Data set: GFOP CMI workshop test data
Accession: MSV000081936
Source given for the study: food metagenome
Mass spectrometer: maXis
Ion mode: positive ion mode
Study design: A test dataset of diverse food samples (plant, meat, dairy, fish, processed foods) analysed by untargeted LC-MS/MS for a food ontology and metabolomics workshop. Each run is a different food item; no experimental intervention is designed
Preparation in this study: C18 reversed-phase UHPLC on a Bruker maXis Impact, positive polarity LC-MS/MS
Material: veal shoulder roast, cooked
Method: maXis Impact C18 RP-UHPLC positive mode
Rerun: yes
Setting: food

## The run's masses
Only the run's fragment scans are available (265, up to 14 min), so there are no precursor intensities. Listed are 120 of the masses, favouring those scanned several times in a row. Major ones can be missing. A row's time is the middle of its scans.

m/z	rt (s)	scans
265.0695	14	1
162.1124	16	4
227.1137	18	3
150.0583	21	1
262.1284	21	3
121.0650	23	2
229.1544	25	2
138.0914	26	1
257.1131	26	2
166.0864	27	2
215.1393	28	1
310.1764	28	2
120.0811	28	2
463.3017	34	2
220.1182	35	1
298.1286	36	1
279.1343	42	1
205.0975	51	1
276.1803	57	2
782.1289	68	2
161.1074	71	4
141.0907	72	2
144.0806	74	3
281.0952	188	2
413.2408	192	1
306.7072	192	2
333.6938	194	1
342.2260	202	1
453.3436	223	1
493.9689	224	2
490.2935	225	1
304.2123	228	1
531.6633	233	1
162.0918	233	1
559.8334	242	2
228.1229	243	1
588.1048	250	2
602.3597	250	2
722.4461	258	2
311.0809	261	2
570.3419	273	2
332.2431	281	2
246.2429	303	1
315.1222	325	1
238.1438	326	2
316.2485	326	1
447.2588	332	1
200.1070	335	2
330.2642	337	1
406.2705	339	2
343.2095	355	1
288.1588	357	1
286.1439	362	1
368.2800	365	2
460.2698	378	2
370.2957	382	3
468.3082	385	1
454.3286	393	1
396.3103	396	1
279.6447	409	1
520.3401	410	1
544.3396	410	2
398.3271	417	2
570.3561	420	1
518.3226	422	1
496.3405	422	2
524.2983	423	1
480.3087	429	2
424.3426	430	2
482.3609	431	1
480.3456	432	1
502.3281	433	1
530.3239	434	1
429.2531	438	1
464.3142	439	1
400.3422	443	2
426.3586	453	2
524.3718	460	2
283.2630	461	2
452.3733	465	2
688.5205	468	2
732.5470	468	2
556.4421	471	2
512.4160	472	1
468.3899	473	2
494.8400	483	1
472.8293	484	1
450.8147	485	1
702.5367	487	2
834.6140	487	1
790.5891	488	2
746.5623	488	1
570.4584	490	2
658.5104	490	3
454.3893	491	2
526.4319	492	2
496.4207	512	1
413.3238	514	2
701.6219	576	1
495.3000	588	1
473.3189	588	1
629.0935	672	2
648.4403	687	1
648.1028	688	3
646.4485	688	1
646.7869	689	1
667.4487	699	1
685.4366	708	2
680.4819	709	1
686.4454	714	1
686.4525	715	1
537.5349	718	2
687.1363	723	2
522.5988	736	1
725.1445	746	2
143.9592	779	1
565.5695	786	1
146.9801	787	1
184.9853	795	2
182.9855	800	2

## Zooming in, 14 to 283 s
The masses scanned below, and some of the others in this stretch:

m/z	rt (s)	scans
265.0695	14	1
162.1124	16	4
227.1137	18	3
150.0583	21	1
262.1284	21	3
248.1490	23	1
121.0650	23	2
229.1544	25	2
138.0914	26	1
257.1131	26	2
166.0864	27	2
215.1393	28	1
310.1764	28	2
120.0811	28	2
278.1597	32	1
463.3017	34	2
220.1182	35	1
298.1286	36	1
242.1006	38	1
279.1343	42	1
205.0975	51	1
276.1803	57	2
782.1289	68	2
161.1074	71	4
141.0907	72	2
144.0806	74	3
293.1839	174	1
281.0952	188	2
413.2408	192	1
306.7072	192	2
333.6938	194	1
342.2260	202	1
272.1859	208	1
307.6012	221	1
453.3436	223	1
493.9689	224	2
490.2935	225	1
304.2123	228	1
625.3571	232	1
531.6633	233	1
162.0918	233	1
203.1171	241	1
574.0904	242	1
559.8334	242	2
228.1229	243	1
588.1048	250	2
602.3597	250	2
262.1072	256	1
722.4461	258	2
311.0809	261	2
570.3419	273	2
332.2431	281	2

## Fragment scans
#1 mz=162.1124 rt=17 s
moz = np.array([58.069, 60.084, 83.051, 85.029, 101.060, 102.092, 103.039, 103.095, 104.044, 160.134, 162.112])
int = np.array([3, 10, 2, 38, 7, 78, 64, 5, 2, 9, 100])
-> The ion is C7H16NO3+. (p = 1.00).
Fragment ions:
- 85.029 = C4H5O2+
- 101.060 = C5H9O2+ loss of C2H7NO
- 102.092 = C5H12NO+ loss of C2H4O2
- 103.039 = C4H7O3+ loss of C3H9N
- 162.112 = C7H16NO3+ (precursor)

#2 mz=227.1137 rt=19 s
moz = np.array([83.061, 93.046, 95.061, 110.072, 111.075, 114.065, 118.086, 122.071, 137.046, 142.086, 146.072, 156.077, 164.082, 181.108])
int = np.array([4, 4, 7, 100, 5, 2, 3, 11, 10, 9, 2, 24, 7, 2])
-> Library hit: Carnosine; C9H14N4O3; [M+H]+; C(O)(CCN)=NC(Cc1cnc[nH]1)C(=O)O. (Peptidomimetics).
Fragment ions:
- 83.061 = C4H7N2+ (piece *Cc1cnc[nH]1)
- 93.046 = C5H5N2+
- 95.061 = C5H7N2+
- 110.072 = C5H8N3+ histidine immonium
- 122.071 = C6H8N3+
- 146.072 = C8H8N3+
- 156.077 = C6H10N3O2+ loss of C3H5NO
- 164.082 = C8H10N3O+ loss of CH5NO2
- 181.108 = C8H13N4O+ loss of CH2O2

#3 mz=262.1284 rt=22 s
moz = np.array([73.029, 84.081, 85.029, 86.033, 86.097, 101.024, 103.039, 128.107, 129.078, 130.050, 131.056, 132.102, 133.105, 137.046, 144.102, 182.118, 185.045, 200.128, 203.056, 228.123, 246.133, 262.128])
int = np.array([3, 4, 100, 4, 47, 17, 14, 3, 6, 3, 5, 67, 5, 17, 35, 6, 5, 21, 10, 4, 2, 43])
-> Lipid: CAR 4:1;O2 (C11H19NO6, [M+H]+).
Fragment ions:
- 84.081 = C5H10N+
- 85.029 = C4H5O2+
- 86.097 = C5H12N+
- 101.024 = C4H5O3+
- 103.039 = C4H7O3+
- 132.102 = C6H14NO2+
- 137.046 = C4H9O5+
- 144.102 = C7H14NO2+
- 182.118 = C10H16NO2+ loss of CH4O4
- 185.045 = C8H9O5+
- 200.128 = C10H18NO3+ loss of CH2O3
- 203.056 = C8H11O6+ loss of C3H9N
- 262.128 = C11H20NO6+ (precursor)

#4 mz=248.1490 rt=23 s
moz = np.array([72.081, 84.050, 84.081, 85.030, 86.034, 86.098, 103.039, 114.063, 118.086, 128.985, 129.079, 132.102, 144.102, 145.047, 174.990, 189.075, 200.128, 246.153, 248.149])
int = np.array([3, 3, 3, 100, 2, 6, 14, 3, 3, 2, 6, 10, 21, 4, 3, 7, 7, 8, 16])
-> [M+H]+ of CAR 4:0;O, C11H21NO5 (rule-based lipid annotation).
Fragment ions:
- 85.030 = C4H5O2+
- 103.039 = C4H7O3+
- 132.102 = C6H14NO2+
- 144.102 = C7H14NO2+
- 200.128 = C10H18NO3+ loss of CH4O2
- 248.149 = C11H22NO5+ (precursor)

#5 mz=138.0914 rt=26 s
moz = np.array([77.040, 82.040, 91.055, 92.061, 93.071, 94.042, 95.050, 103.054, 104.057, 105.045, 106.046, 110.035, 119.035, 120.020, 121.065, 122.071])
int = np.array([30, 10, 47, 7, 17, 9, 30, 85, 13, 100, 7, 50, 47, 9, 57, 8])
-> The ion is C8H12NO+. This ion alone may not settle the call.

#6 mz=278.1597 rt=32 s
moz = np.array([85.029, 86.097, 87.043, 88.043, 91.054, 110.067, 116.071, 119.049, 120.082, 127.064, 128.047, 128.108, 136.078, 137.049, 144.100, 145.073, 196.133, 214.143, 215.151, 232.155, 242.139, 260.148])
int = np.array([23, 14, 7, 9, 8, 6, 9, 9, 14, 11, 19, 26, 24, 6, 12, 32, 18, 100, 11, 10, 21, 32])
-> Likely formula C12H23NO6 ([M+H]+, ion C12H24NO6+). (p = 0.92).
Fragment ions:
- 85.029 = C4H5O2+
- 86.097 = C5H12N+
- 91.054 = C7H7+
- 116.071 = C5H10NO2+
- 119.049 = C8H7O+
- 128.108 = C7H14NO+
- 196.133 = C11H18NO2+
- 214.143 = C11H20NO3+ loss of CH2O2 + H2O
- 232.155 = C11H22NO4+ loss of CH2O2
- 242.139 = C12H20NO4+ loss of 2 H2O

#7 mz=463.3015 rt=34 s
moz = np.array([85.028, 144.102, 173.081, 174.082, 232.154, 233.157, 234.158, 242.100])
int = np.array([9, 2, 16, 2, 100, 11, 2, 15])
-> The ion is C22H43N2O8+. (p = 0.97).
Fragment ions:
- 85.028 = C4H5O2+
- 173.081 = C8H13O4+
- 232.154 = C11H22NO4+

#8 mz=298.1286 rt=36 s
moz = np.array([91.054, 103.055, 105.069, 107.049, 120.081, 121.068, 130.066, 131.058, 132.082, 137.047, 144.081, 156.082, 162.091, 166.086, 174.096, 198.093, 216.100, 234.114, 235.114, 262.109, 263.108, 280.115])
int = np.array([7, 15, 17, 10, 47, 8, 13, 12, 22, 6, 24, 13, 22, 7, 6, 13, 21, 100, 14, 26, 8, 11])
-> Likely formula C14H19NO6 ([M+H]+, ion C14H20NO6+). (p = 0.97). Class: Carboxylic acids and derivatives.
Fragment ions:
- 91.054 = C7H7+
- 103.055 = C8H7+
- 105.069 = C8H9+
- 107.049 = C7H7O+
- 120.081 = C8H10N+
- 130.066 = C9H8N+
- 132.082 = C9H10N+
- 144.081 = C10H10N+
- 156.082 = C11H10N+
- 234.114 = C13H16NO3+ loss of CH2O2 + H2O
- 262.109 = C14H16NO4+ loss of 2 H2O
Possible structures for C14H19NO6 [M+H]+ (probability):
- O=C(O)C(Cc1ccccc1)NCC1(O)OCC(O)C1O: 28%
- O=CC(NC(Cc1ccccc1)C(=O)O)C(O)C(O)CO (in silico): 5%
- O=C(O)C(Cc1ccccc1)N=CC(O)C(O)C(O)CO (in silico): 3%
- none of these: 64%

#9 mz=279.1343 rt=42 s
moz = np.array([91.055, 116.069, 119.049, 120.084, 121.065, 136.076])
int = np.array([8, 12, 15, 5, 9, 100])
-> Tentative: tyrosyl-proline (C14H18N2O4, [M+H]+), O=C(O)C1CCCN1C(=O)C(N)Cc1ccc(O)cc1, or a close isomer. Class: Carboxylic acids and derivatives.
Fragment ions:
- 91.055 = C7H7+
- 119.049 = C8H7O+
- 121.065 = C8H9O+
- 136.076 = C8H10NO+

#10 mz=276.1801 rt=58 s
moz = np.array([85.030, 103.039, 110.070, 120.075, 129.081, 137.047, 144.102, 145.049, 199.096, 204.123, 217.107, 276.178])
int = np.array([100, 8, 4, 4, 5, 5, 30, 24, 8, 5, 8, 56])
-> Level 3: CAR 6:0;O | C13H25NO5 | [M+H]+.
Fragment ions:
- 103.039 = C4H7O3+
- 144.102 = C7H14NO2+
- 145.049 = C6H9O4+
- 199.096 = C10H15O4+
- 204.123 = C9H18NO4+ loss of C4H8O
- 217.107 = C10H17O5+ loss of C3H9N
- 276.178 = C13H26NO5+ (precursor)

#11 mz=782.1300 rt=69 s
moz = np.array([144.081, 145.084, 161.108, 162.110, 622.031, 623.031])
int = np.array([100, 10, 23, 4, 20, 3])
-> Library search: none. No confident formula. Low-mass fragments fit 161.108 C10H13N2+, 144.081 C10H10N+.

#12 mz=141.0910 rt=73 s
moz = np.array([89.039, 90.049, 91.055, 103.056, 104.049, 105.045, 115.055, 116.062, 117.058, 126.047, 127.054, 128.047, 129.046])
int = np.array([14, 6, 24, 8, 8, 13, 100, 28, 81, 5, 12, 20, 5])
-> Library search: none. No confident formula.

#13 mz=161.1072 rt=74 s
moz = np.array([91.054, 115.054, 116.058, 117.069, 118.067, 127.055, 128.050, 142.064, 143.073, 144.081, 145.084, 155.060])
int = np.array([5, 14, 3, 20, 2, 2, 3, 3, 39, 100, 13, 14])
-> Likely Tryptamine, NCCc1c[nH]c2ccccc12 (C10H12N2, [M+H]+). (p = 0.83). Class: Indoles and derivatives.
Fragment ions:
- 91.054 = C7H7+ loss of C3H6N2
- 115.054 = C9H7+ loss of CH6N2
- 143.073 = C10H9N+•
- 144.081 = C10H10N+ loss of NH3
Possible structures for C10H12N2 [M+H]+ (probability):
- Tryptamine, NCCc1c[nH]c2ccccc12: 83%
- none of these: 17%

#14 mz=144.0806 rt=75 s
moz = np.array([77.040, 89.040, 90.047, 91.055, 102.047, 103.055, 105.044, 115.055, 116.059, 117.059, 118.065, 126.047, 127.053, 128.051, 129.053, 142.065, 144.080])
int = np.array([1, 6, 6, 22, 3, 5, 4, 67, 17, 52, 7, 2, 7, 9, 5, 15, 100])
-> Elutes with scan 13, and together they fit one molecule, C10H12N2, as [M+H]+ there and [M+H-NH3]+ here. That would make the ion C10H10N+.

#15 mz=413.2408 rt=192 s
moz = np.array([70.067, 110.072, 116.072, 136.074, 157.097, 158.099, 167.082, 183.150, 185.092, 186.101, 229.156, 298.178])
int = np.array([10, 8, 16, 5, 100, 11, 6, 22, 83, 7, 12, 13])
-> Likely formula C19H32N4O6 ([M+H]+, ion C19H33N4O6+). (p = 0.99). Class: Polypeptides.
Fragment ions:
- 110.072 = C5H8N3+
- 167.082 = C8H11N2O2+
- 183.150 = C10H19N2O+
- 185.092 = C8H13N2O3+
- 229.156 = C11H21N2O3+
- 298.178 = C14H24N3O4+
Possible structures for C19H32N4O6 [M+H]+ (probability):
- CC(C)CC(NC(=O)C1CCCN1C(=O)C(N)CO)C(=O)N1CCCC1C(=O)O (in silico): 8%
- CCC(C)C(NC(=O)C1CCCN1C(=O)C(N)CO)C(=O)N1CCCC1C(=O)O (in silico): 8%
- none of these: 84%

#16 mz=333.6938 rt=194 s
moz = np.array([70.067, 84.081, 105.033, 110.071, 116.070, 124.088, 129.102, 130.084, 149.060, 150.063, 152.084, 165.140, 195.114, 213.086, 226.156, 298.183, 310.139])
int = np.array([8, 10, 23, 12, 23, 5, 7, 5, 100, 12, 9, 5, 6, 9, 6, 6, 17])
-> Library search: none. No confident formula. Low-mass fragments fit 116.070 C5H10NO2+, 110.071 C5H8N3+, 84.081 C5H10N+.

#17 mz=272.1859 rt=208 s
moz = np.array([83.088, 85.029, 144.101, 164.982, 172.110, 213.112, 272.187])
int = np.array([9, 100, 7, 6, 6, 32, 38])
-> acylcarnitine; CAR 7:1; C14H25NO4; [M+H]+.
Fragment ions:
- 85.029 = C4H5O2+
- 213.112 = C11H17O4+ loss of C3H9N
- 272.187 = C14H26NO4+ (precursor)

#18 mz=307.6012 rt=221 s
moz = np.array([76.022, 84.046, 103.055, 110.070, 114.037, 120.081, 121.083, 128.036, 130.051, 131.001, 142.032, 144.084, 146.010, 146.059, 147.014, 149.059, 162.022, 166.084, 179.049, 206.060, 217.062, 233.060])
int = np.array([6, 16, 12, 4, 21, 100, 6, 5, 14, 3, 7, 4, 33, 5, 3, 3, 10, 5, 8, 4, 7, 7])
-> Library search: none. No confident formula. Low-mass fragments fit 103.055 C8H7+.

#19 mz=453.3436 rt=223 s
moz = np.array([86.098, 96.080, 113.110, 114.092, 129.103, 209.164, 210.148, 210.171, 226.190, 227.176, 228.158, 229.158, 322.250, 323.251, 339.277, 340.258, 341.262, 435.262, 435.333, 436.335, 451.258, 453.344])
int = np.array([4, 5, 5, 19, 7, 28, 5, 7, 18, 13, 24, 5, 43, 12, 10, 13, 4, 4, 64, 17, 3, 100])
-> The ion is C24H45N4O4+. (p = 0.98).
Fragment ions:
- 86.098 = C5H12N+
- 114.092 = C6H12NO+
- 129.103 = C6H13N2O+
- 227.176 = C12H23N2O2+
- 322.250 = C18H32N3O2+
- 339.277 = C18H35N4O2+
- 435.333 = C24H43N4O3+ loss of H2O
- 453.344 = C24H45N4O4+ (precursor)

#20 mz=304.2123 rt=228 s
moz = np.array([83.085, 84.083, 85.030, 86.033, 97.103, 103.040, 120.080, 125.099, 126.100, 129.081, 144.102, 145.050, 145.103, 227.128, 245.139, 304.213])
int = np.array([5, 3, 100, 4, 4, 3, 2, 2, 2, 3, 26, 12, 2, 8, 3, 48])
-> [M+H]+ of CAR 8:0;O, C15H29NO5 (rule-based lipid annotation).
Fragment ions:
- 83.085 = C6H11+
- 144.102 = C7H14NO2+
- 145.050 = C6H9O4+
- 227.128 = C12H19O4+
- 304.213 = C15H30NO5+ (precursor)

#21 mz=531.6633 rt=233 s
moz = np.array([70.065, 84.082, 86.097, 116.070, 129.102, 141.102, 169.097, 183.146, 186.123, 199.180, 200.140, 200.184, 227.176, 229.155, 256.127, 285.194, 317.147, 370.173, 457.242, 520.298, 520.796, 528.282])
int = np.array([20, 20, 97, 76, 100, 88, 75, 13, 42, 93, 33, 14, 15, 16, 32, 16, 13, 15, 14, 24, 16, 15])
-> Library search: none. No confident formula. Low-mass fragments fit 116.070 C5H10NO2+, 86.097 C5H12N+, 84.082 C5H10N+, 70.065 C4H8N+. Possible markers: 86.097 (leucine or isoleucine immonium), 84.082 (lysine or pipecolate immonium), 70.065 (proline immonium).

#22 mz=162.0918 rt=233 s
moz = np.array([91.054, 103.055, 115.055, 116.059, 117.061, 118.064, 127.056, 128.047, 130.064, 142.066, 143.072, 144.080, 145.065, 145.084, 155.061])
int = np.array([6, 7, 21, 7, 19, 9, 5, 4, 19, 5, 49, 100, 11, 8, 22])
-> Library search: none. No confident formula. Neutral losses: NH3 to 145.065. Low-mass fragments fit 144.080 C10H10N+, 115.055 C9H7+, 91.054 C7H7+.

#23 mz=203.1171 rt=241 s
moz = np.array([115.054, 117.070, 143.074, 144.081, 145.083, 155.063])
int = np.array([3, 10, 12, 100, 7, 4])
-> Putatively N-Acetyltryptamine (C12H14N2O, [M+H]+): O=C(C)NCCc1c[nH]c2ccccc12. Compound class: Organoheterocyclic compounds > Indoles and derivatives.
Fragment ions:
- 115.054 = C9H7+ loss of C3H8N2O
- 117.070 = C9H9+ loss of C3H6N2O
- 143.074 = C10H9N+•
- 144.081 = C10H10N+ (piece *CCc1c[nH]c2ccccc12)

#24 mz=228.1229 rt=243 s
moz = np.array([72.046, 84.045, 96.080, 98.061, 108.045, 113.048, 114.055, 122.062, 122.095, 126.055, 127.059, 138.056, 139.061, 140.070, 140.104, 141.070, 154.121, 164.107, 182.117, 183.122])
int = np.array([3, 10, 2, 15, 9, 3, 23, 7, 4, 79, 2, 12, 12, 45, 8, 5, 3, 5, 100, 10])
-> Likely formula C11H17NO4 ([M+H]+, ion C11H18NO4+). (p = 0.99). Class: Carboxylic acids and derivatives.
Fragment ions:
- 84.045 = C4H6NO+
- 98.061 = C5H8NO+
- 108.045 = C6H6NO+
- 114.055 = C5H8NO2+
- 126.055 = C6H8NO2+
- 138.056 = C7H8NO2+ loss of C4H10O2
- 140.070 = C7H10NO2+ loss of C4H8O2
- 164.107 = C10H14NO+ loss of CH2O2 + H2O
- 182.117 = C10H16NO2+ loss of CH2O2

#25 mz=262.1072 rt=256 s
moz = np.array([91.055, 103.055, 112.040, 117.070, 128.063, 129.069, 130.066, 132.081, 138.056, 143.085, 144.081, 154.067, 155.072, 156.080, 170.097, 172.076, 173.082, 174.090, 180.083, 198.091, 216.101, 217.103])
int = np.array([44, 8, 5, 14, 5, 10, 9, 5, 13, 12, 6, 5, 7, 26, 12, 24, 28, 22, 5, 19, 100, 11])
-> Likely formula C14H15NO4 ([M+H]+, ion C14H16NO4+). (p = 0.91).
Fragment ions:
- 91.055 = C7H7+
- 103.055 = C8H7+
- 112.040 = C5H6NO2+
- 117.070 = C9H9+
- 129.069 = C10H9+
- 130.066 = C9H8N+
- 132.081 = C9H10N+
- 138.056 = C7H8NO2+
- 143.085 = C11H11+
- 144.081 = C10H10N+
- 154.067 = C11H8N+
- 170.097 = C12H12N+ loss of C2H4O4
- 172.076 = C11H10NO+ loss of C3H6O3
- 173.082 = C8H13O4+ loss of C6H3N
- 198.091 = C13H12NO+ loss of CH2O2 + H2O

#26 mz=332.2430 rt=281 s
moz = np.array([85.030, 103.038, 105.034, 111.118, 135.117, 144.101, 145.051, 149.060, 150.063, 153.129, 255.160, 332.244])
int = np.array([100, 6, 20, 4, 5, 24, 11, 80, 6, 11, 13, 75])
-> Level 3: CAR 10:0;O | C17H33NO5 | [M+H]+.
Fragment ions:
- 105.034 = C7H5O+
- 111.118 = C8H15+
- 135.117 = C10H15+
- 149.060 = C9H9O2+
- 153.129 = C10H17O+
- 255.160 = C14H23O4+
- 332.244 = C17H34NO5+ (precursor)

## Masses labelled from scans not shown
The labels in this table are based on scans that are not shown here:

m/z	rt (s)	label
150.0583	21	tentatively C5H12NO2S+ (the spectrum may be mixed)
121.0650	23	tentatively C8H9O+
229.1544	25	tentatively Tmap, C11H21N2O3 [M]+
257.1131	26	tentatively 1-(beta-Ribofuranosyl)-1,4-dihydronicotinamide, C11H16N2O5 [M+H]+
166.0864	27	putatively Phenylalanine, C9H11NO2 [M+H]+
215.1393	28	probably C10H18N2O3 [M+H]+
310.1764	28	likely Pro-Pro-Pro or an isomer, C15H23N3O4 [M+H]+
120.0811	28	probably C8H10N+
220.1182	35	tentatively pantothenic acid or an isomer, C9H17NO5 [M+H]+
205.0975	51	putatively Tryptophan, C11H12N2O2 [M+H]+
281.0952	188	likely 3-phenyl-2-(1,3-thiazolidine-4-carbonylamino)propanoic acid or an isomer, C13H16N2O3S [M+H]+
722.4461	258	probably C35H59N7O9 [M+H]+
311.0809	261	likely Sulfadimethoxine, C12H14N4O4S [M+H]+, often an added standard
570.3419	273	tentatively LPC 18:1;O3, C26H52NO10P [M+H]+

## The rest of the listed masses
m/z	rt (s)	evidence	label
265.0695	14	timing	probably [M+K]+ of the molecule that gives 227.1137 (putatively Carnosine)
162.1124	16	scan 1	C7H16NO3+
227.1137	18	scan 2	putatively Carnosine, C9H14N4O3 [M+H]+
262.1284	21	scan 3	CAR 4:1;O2, C11H19NO6 [M+H]+
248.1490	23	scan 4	CAR 4:0;O, C11H21NO5 [M+H]+
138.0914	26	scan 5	probably C8H12NO+
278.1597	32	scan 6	probably C12H23NO6 [M+H]+
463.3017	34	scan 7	C22H43N2O8+
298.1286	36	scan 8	probably C14H19NO6 [M+H]+
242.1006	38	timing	probably [M+Na]+ of the molecule that gives 220.1182 (tentatively pantothenic acid or an isomer)
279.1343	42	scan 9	tentatively tyrosyl-proline or an isomer, C14H18N2O4 [M+H]+
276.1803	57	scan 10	CAR 6:0;O, C13H25NO5 [M+H]+
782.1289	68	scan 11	unknown
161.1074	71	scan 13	likely Tryptamine, C10H12N2 [M+H]+
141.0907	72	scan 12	unknown
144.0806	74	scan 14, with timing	probably [M+H-NH3]+ of the molecule that gives 161.1074 (likely Tryptamine)
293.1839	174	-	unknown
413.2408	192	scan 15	probably C19H32N4O6 [M+H]+
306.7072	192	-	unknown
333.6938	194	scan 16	unknown
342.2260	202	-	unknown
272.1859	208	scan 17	CAR 7:1, C14H25NO4 [M+H]+
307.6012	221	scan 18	unknown
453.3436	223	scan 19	C24H45N4O4+
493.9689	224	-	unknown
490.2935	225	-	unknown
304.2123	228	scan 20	CAR 8:0;O, C15H29NO5 [M+H]+
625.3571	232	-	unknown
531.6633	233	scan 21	unknown
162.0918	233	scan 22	unknown
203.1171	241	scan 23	putatively N-Acetyltryptamine, C12H14N2O [M+H]+
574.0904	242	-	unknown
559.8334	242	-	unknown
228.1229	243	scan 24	probably C11H17NO4 [M+H]+
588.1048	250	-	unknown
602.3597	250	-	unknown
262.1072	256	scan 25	probably C14H15NO4 [M+H]+
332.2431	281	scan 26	CAR 10:0;O, C17H33NO5 [M+H]+

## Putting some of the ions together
- At 18 s, 2 masses probably come from one molecule, putatively Carnosine (C9H14N4O3): 227.1137 [M+H]+ and 265.0695 [M+K]+.
- At 35 s, 2 masses probably come from one molecule, tentatively pantothenic acid or an isomer (C9H17NO5): 220.1182 [M+H]+ and 242.1006 [M+Na]+.
- At 71 s, 2 masses probably come from one molecule, likely Tryptamine (C10H12N2): 161.1074 [M+H]+ and 144.0806 [M+H-NH3]+.